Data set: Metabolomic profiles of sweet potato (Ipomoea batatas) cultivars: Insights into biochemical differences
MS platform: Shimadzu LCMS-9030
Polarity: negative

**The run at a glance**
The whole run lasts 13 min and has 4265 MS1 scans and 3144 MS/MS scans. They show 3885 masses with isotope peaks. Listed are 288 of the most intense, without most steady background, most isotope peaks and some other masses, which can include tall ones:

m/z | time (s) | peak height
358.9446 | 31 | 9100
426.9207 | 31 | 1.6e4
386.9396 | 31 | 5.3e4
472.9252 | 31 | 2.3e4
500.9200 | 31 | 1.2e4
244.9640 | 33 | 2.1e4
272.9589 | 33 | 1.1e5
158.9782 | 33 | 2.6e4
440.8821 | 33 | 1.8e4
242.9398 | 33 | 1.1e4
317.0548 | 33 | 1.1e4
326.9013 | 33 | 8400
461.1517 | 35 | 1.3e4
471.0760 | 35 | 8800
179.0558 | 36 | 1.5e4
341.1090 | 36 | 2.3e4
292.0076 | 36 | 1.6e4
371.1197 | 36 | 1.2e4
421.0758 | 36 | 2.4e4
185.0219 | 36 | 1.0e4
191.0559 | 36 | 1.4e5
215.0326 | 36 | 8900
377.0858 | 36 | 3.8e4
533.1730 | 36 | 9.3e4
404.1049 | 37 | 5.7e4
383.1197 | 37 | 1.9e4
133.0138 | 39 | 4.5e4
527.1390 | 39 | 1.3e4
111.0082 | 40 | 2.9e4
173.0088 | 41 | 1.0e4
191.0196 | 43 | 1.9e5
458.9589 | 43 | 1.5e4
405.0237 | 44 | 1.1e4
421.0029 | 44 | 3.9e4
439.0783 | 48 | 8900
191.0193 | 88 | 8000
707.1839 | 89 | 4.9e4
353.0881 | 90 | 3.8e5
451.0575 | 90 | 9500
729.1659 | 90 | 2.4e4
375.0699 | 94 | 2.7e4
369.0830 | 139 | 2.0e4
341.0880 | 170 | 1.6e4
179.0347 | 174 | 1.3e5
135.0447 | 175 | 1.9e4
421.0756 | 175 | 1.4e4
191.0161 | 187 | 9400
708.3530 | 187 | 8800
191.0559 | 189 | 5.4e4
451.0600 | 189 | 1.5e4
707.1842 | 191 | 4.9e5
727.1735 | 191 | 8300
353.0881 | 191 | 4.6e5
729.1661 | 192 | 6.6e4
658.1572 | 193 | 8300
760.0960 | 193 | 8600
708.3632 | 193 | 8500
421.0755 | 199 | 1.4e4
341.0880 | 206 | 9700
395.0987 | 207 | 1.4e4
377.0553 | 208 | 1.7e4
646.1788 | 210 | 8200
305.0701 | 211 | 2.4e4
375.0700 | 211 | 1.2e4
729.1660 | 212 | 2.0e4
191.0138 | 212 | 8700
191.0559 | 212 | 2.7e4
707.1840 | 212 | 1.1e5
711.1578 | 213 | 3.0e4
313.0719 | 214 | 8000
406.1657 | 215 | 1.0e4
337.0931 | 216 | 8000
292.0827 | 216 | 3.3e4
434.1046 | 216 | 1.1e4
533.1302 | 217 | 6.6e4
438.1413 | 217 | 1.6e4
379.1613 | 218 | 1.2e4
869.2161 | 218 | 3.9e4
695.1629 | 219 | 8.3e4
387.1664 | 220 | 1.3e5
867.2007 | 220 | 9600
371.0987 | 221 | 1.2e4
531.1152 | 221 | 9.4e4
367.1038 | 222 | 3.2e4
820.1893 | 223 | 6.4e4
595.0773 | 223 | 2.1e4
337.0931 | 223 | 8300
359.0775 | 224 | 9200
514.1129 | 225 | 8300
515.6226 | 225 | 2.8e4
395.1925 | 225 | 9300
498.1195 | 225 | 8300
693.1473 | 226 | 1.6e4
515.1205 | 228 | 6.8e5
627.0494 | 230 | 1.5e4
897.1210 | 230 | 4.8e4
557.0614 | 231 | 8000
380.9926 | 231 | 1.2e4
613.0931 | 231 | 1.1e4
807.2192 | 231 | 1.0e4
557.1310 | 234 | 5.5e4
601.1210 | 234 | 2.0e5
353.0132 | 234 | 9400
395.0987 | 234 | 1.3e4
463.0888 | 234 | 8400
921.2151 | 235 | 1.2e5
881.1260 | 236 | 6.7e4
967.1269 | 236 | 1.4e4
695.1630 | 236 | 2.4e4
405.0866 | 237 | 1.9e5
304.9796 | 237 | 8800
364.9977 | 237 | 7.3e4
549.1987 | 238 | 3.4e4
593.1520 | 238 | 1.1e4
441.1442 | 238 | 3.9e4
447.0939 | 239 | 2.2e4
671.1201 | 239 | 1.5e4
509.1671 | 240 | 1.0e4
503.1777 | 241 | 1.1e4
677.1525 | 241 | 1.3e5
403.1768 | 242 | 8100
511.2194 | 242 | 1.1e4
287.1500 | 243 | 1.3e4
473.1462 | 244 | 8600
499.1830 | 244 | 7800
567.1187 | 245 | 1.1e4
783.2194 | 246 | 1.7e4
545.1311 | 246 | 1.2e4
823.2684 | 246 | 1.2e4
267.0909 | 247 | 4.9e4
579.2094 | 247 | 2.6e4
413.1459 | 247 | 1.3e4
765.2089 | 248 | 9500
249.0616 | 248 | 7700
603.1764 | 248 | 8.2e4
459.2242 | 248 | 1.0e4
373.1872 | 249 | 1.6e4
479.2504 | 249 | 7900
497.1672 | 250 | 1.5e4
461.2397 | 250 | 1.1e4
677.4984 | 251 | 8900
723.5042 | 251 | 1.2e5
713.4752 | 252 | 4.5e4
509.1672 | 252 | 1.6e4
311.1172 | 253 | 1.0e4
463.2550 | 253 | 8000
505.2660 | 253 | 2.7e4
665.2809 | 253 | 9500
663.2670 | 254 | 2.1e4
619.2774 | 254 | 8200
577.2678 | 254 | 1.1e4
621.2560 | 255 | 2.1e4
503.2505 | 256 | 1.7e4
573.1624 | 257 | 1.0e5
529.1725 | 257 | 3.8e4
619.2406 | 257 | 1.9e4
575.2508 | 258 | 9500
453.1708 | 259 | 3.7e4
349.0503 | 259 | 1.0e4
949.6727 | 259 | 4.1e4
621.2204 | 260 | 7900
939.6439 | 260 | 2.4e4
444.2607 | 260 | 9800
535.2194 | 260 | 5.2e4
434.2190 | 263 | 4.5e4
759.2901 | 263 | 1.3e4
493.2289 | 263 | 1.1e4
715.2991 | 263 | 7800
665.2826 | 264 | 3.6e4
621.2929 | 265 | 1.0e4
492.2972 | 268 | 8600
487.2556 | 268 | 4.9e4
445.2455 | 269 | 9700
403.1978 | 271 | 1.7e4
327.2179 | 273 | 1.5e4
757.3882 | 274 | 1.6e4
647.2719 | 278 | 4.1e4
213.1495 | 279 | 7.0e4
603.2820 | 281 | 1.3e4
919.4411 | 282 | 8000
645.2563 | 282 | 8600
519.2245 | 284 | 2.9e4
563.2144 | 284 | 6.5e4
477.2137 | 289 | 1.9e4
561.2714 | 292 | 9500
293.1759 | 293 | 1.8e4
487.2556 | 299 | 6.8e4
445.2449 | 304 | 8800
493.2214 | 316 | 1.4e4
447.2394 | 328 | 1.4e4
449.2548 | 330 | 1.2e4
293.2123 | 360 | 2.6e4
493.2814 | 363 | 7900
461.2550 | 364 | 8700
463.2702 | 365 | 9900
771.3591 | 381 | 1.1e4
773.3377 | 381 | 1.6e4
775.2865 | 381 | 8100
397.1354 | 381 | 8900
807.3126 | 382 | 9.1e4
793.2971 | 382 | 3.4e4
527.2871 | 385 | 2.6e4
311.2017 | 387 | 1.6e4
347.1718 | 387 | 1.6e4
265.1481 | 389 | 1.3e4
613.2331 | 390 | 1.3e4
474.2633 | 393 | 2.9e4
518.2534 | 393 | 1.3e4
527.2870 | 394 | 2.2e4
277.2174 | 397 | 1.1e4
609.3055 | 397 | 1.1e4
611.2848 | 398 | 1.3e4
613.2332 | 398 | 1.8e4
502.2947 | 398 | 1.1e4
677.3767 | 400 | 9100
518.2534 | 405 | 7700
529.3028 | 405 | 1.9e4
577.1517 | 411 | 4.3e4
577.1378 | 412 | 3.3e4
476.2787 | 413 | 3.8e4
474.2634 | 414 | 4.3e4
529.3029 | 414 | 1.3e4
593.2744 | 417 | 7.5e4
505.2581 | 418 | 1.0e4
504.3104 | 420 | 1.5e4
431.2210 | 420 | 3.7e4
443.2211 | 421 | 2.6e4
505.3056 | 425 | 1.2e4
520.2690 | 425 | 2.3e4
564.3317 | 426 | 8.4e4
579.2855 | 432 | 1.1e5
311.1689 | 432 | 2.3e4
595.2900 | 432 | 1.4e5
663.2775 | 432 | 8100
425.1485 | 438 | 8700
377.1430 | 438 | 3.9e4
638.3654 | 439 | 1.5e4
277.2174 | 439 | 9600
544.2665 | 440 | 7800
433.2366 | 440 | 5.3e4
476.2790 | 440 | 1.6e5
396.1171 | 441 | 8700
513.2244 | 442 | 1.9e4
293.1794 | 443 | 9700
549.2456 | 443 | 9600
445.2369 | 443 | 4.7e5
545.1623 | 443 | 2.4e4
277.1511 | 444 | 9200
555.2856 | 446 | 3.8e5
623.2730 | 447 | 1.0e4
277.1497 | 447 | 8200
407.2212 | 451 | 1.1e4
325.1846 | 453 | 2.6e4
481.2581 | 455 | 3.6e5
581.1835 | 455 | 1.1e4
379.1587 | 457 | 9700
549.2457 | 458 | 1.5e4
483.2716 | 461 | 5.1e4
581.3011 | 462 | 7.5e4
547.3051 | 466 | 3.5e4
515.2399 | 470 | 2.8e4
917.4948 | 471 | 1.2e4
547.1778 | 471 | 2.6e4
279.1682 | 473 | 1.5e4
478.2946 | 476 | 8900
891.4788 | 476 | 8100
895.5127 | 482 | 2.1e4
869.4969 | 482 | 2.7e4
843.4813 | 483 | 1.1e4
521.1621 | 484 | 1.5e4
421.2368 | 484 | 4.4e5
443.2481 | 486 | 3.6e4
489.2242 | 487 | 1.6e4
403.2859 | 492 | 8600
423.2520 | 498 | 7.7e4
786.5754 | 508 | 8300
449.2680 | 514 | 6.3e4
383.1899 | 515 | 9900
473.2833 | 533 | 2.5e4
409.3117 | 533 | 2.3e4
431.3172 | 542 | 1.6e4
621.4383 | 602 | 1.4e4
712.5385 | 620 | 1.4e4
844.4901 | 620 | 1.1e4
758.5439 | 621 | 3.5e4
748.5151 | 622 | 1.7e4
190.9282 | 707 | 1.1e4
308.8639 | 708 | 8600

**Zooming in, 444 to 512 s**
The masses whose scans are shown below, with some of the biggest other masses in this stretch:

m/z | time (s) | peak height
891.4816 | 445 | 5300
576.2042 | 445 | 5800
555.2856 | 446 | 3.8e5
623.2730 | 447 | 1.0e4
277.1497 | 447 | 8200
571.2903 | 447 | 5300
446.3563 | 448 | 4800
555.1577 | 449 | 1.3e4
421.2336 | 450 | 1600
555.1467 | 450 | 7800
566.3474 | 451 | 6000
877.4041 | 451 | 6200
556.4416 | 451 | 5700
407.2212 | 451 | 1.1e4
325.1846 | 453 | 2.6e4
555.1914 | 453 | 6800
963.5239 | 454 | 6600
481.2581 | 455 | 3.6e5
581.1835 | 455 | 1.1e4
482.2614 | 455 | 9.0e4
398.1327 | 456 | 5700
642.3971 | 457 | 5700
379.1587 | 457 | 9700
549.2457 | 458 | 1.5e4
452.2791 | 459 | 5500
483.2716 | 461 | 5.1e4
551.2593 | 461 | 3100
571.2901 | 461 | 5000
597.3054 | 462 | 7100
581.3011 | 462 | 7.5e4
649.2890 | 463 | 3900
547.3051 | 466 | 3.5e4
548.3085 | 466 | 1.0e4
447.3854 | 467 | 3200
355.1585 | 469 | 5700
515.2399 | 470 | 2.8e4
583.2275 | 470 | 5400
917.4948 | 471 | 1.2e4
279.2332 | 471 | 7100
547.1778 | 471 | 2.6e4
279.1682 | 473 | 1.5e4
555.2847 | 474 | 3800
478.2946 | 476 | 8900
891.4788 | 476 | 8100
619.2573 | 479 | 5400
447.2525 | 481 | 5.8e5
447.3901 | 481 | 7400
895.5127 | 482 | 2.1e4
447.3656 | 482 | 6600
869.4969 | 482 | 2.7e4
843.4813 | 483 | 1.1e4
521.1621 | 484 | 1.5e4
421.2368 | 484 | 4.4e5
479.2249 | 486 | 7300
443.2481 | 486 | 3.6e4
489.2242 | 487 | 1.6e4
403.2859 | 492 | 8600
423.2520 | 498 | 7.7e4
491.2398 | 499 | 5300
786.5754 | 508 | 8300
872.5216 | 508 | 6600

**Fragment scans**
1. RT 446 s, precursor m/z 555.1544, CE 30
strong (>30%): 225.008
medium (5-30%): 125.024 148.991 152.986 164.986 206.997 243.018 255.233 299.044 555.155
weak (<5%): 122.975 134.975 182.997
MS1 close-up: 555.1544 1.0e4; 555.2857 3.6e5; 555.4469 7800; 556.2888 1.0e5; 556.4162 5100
Ranked ion formulas (unconfirmed): C25H31O12S-, score 0.21. The spectrum may be mixed.

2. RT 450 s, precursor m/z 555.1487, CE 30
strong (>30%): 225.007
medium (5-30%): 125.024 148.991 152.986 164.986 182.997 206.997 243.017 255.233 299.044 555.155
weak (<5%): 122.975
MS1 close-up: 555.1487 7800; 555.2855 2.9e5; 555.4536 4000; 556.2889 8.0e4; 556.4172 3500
Ranked ion formulas (unconfirmed): C24H31N2O9S2-, score 0.17. The spectrum may be mixed.

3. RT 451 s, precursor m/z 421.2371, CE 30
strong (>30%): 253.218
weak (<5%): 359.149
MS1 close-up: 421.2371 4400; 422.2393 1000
C20H38O7P-; most likely C20H39O7P as [M-H]-. No structure assigned. (p = 0.90). Likely class: Glycerophospholipids. This scan alone may not settle the call.
Fragment ions:
  253.218 = C16H29O2-
Possible structures for C20H39O7P [M-H]- (probability):
  CCCCCCC=CCCCCCCCC(=O)OCC(O)COP(=O)(O)OC (in silico) (0.16)
  CCCCCCC=CCCCCCCCC(=O)OC(CO)COP(=O)(O)OC (in silico) (0.03)
  something else (0.81)

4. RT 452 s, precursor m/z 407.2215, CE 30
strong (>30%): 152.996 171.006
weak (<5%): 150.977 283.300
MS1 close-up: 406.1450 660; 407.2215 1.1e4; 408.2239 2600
Probably LPA 16:1, C19H37O7P, as [M-H]-. (p = 0.83).
Fragment ions:
  152.996 = C3H6O5P-
  171.006 = C3H8O6P-

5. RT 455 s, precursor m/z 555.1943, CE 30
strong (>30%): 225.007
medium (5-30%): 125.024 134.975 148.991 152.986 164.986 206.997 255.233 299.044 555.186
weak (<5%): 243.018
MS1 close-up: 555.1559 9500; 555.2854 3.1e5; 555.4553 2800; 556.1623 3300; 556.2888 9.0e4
Ranked ion formulas (unconfirmed): C25H36N2O8PS-, score 0.42. By mass alone: 125.024 C6H5O3-. The spectrum may be mixed.

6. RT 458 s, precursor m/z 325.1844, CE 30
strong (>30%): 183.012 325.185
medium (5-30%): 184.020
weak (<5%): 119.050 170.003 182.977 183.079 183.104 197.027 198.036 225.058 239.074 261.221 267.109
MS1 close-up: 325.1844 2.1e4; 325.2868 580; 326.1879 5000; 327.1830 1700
Tentatively 4-dodecan-6-ylbenzenesulfonic acid, CCCCCCC(CCCCC)c1ccc(S(=O)(=O)O)cc1 or a related isomer (C18H30O3S, [M-H]-). (p = 0.52). Likely class: Benzene and substituted derivatives.
Fragment ions:
  183.012 = C8H7O3S-
  325.185 = precursor

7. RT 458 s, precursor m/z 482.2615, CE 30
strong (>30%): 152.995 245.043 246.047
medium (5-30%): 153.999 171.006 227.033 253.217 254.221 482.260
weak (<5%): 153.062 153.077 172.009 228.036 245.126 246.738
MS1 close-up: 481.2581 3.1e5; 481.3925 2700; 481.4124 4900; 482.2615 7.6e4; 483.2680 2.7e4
Probably LPG 16:1, C22H43O9P, as [M-H]-. The selected precursor is its M+1 isotope peak. (p = 0.70)

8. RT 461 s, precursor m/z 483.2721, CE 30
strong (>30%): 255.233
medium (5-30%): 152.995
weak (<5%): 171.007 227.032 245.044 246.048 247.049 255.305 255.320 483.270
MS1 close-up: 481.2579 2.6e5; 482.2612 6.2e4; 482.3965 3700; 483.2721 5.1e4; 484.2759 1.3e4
Fragments are those of a lysophosphatidylglycerol. Mass fits LPG 16:0, C22H45O9P, as [M-H]-.
Fragment ions:
  152.995 = C3H6O5P-
  255.233 = C16H31O2-
  483.270 = precursor

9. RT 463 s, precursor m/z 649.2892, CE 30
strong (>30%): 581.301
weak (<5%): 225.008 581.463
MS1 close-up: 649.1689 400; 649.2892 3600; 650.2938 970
Tentatively the lipid SQMG 18:1 (C27H50O11S, [M-H+HCOONa]-). Another ion of the same compound would help confirm this. (p = 0.54).
Fragment ions:
  581.301 = C27H49O11S- loss of CHNaO2

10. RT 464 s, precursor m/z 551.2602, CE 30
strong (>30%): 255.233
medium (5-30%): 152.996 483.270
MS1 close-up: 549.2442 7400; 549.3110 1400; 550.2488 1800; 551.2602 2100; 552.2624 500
Appears at about the same time as scan 8, and the two masses fit one molecule, C22H45O9P, as [M-H]- there and [M-H+HCOONa]- here. Probably LPG 16:0, C22H45O9P, as [M-H+HCOONa]-. Another ion of the same compound would help confirm this. (p = 0.72).
Fragment ions:
  255.233 = C16H31O2-

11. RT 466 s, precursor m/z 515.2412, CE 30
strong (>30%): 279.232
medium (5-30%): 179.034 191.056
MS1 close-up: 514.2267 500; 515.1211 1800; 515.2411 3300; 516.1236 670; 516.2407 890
C23H41NaO9P-; most likely C22H41O7P as [M-H+HCOONa]-. No structure assigned. Another ion of the same compound would help confirm this. (p = 0.74).
Fragment ions:
  179.034 = C9H7O4-
  191.056 = C7H11O6-
  279.232 = C18H31O2-

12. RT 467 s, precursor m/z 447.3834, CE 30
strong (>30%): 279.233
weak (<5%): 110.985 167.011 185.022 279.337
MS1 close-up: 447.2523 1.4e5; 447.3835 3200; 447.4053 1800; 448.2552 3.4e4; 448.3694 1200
Ranked ion formulas (unconfirmed): C29H51O3-, score 0.29. The spectrum may be mixed.

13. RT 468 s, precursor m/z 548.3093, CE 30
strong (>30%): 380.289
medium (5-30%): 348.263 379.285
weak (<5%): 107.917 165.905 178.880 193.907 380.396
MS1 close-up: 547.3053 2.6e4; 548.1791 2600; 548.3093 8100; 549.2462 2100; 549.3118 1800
Unknown.

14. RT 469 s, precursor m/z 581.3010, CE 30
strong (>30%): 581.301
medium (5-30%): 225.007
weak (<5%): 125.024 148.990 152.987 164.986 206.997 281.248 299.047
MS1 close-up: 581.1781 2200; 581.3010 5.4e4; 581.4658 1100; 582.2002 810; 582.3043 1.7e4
Elutes with scan 9, and the two masses fit one molecule, C27H50O11S, as [M-H+HCOONa]- there and [M-H]- here. Tentatively the lipid SQMG 18:1 (C27H50O11S, [M-H]-). (p = 0.59).
Fragment ions:
  125.024 = C6H5O3-
  148.990 = C4H5O4S-
  152.987 = C3H5O5S-
  164.986 = C4H5O5S-
  206.997 = C6H7O6S-
  225.007 = C6H9O7S-
  281.248 = C18H33O2-
  581.301 = precursor

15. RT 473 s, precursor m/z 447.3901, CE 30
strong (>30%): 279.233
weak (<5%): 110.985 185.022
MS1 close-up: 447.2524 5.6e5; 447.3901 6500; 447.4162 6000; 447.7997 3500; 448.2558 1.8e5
Reads as multiply charged ion. Another ion of the same compound would help confirm this. (p = 0.90) The spectrum may be mixed.

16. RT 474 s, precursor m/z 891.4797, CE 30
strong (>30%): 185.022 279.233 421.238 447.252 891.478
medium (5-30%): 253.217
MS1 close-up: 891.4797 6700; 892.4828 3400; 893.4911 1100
Ion formula probably C44H77O14P2-. Another ion of the same compound would help confirm this. (p = 0.61).
Fragment ions:
  185.022 = C4H10O6P-
  253.217 = C16H29O2-
  279.233 = C18H31O2-
  421.238 = C27H33O4-
  891.478 = precursor

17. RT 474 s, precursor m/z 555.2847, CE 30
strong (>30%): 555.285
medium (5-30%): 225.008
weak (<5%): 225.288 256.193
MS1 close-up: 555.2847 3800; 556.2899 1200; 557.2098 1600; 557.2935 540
Tentatively the lipid SQMG 16:0 (C25H48O11S, [M-H]-). This scan alone may not settle the call. (p = 0.67).
Fragment ions:
  225.008 = C6H9O7S-
  555.285 = precursor

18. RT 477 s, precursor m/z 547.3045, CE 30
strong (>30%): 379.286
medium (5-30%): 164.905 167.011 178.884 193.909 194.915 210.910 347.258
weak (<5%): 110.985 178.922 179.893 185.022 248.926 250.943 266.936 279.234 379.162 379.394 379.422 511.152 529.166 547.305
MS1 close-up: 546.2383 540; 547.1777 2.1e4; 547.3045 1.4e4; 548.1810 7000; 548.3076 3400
Ranked ion formulas (unconfirmed): C27H48O9P-, score 0.44. The spectrum may be mixed.

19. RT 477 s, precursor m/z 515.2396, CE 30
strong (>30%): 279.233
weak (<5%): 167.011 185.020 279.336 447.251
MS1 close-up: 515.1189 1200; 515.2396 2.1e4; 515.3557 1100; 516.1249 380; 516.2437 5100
C23H41NaO9P-; most likely C22H41O7P as [M-H+HCOONa]-. No structure assigned. Another ion of the same compound would help confirm this. (p = 0.75).
Fragment ions:
  279.233 = C18H31O2-

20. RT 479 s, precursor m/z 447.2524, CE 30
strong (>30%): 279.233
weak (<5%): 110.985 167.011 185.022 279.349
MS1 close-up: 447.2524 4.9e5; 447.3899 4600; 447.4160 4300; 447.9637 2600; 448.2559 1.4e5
Tentatively CCCCCC=CCC=CCCCCCCCC(=O)OCC(O)COP(=O)(O)OC or a related isomer (C22H41O7P, [M-H]-). (p = 0.56).
Fragment ions:
  279.233 = C18H31O2-

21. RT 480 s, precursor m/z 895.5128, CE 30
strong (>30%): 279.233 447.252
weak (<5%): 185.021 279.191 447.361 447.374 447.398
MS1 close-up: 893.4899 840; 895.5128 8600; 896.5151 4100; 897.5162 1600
Appears at about the same time as scan 20, and together they fit one molecule, C22H41O7P, as [M-H]- there and [2M-H]- here. The ion is then C44H81O14P2-.
Fragment ions:
  279.233 = C18H31O2-

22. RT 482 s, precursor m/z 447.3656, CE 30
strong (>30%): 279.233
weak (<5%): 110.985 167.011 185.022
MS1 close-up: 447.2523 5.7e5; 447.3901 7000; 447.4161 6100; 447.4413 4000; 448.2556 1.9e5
Reads as multiply charged ion. Another ion of the same compound would help confirm this. (p = 0.90) The spectrum may be mixed.

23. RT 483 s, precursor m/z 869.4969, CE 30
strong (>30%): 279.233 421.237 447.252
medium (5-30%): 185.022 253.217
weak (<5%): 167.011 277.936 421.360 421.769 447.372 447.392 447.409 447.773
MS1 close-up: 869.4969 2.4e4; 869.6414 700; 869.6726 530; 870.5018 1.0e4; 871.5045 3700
Ion formula probably C43H79ClO13P-. Another ion of the same compound would help confirm this. (p = 0.74).
Fragment ions:
  253.217 = C16H29O2-
  279.233 = C18H31O2-

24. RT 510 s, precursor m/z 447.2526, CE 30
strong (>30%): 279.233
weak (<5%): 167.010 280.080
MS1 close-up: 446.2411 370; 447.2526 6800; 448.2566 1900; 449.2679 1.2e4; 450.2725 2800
Ion formula probably C22H40O7P-. (p = 0.81). Likely class: Glycerophospholipids.
Fragment ions:
  279.233 = C18H31O2-
Possible structures for C22H41O7P [M-H]- (probability):
  CCCCCC=CCC=CCCCCCCCC(=O)OCC(O)COP(=O)(O)OC (0.41)
  something else (0.59)

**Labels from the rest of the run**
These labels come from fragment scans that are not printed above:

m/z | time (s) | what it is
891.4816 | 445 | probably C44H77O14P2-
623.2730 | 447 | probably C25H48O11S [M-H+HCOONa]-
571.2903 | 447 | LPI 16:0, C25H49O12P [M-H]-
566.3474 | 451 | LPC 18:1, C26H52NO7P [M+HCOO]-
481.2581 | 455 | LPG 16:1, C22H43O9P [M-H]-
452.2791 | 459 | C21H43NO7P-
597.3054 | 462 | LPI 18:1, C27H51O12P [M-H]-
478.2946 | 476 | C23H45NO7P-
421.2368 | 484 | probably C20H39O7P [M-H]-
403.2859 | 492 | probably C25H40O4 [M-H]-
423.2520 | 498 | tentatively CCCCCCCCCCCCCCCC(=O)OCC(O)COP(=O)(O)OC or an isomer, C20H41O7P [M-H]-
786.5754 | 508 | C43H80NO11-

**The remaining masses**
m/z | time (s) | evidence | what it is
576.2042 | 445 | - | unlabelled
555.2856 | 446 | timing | probably [M-H]- of the molecule that gives 623.2730 (C25H48O11S)
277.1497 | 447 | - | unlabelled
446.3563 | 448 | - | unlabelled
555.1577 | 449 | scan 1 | unlabelled
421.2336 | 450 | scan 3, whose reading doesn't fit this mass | unlabelled
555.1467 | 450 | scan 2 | unlabelled
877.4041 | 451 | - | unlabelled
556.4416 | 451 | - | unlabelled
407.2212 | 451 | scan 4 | likely LPA 16:1, C19H37O7P [M-H]-
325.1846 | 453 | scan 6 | tentatively 4-dodecan-6-ylbenzenesulfonic acid or an isomer, C18H30O3S [M-H]-, usually a lab contaminant
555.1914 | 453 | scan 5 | unlabelled
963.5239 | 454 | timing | probably [2M-H]- of the molecule that gives 481.2581 (LPG 16:1)
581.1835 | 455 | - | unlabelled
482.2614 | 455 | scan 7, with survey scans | probably an isotope peak of 481.2581
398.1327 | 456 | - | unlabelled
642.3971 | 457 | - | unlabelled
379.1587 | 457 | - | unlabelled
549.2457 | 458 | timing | probably [M-H+HCOONa]- of the molecule that gives 481.2581 (LPG 16:1)
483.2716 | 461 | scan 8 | LPG 16:0, C22H45O9P [M-H]-
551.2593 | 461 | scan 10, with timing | probably [M-H+HCOONa]- of the molecule that gives 483.2716 (LPG 16:0)
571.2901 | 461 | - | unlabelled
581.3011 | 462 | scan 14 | tentatively SQMG 18:1, C27H50O11S [M-H]-
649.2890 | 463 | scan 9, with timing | probably [M-H+HCOONa]- of the molecule that gives 581.3011 (tentatively SQMG 18:1)
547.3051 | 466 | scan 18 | unlabelled
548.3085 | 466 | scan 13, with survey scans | probably an isotope peak of 547.3051
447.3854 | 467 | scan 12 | unlabelled
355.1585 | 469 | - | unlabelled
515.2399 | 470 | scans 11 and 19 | probably C22H41O7P [M-H+HCOONa]-
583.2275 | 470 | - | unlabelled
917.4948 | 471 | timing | probably [2M+Na-2H]- of the molecule that gives 515.2399 (C22H41O7P)
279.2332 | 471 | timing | probably an in-source fragment of the molecule that gives 891.4788 (tentatively C44H77O14P2-)
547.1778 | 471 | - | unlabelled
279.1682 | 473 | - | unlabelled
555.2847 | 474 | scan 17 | tentatively SQMG 16:0, C25H48O11S [M-H]-
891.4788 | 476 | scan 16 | tentatively C44H77O14P2-
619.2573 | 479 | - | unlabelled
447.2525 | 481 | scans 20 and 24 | tentatively CCCCCC=CCC=CCCCCCCCC(=O)OCC(O)COP(=O)(O)OC or an isomer, C22H41O7P [M-H]-
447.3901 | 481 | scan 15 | probably a multiply charged ion
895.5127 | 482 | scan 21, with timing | probably [2M-H]- of the molecule that gives 447.2525 (tentatively CCCCCC=CCC=CCCCCCCCC(=O)OCC(O)COP(=O)(O)OC or an isomer)
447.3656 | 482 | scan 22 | probably a multiply charged ion
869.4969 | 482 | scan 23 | tentatively C43H79ClO13P-
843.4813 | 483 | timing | probably [2M-H]- of the molecule that gives 421.2368 (C20H39O7P)
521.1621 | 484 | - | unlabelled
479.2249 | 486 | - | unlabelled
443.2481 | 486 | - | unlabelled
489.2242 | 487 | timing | probably [M-H+HCOONa]- of the molecule that gives 421.2368 (C20H39O7P)
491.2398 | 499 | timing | probably [M-H+HCOONa]- of the molecule that gives 423.2520 (tentatively CCCCCCCCCCCCCCCC(=O)OCC(O)COP(=O)(O)OC or an isomer)
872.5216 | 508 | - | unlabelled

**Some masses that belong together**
- At 447 s, 2 masses probably come from one molecule, C25H48O11S: 623.2730 [M-H+HCOONa]- and 555.2856 [M-H]-.
- At 455 s, 3 masses probably come from one molecule, LPG 16:1 (C22H43O9P): 481.2581 [M-H]-, 549.2457 [M-H+HCOONa]- and 963.5239 [2M-H]-.
- At 461 s, 2 masses probably come from one molecule, LPG 16:0 (C22H45O9P): 483.2716 [M-H]- and 551.2593 [M-H+HCOONa]-.
- At 462 s, 2 masses probably come from one molecule, tentatively SQMG 18:1 (C27H50O11S): 581.3011 [M-H]- and 649.2890 [M-H+HCOONa]-.
- At 470 s, 2 masses probably come from one molecule, C22H41O7P: 515.2399 [M-H+HCOONa]- and 917.4948 [2M+Na-2H]-.
- At 481 s, 2 masses probably come from one molecule, tentatively CCCCCC=CCC=CCCCCCCCC(=O)OCC(O)COP(=O)(O)OC or an isomer (C22H41O7P): 447.2525 [M-H]- and 895.5127 [2M-H]-.
- At 484 s, 3 masses probably come from one molecule, C20H39O7P: 421.2368 [M-H]-, 489.2242 [M-H+HCOONa]- and 843.4813 [2M-H]-.
- At 498 s, 2 masses probably come from one molecule, tentatively CCCCCCCCCCCCCCCC(=O)OCC(O)COP(=O)(O)OC or an isomer (C20H41O7P): 423.2520 [M-H]- and 491.2398 [M-H+HCOONa]-.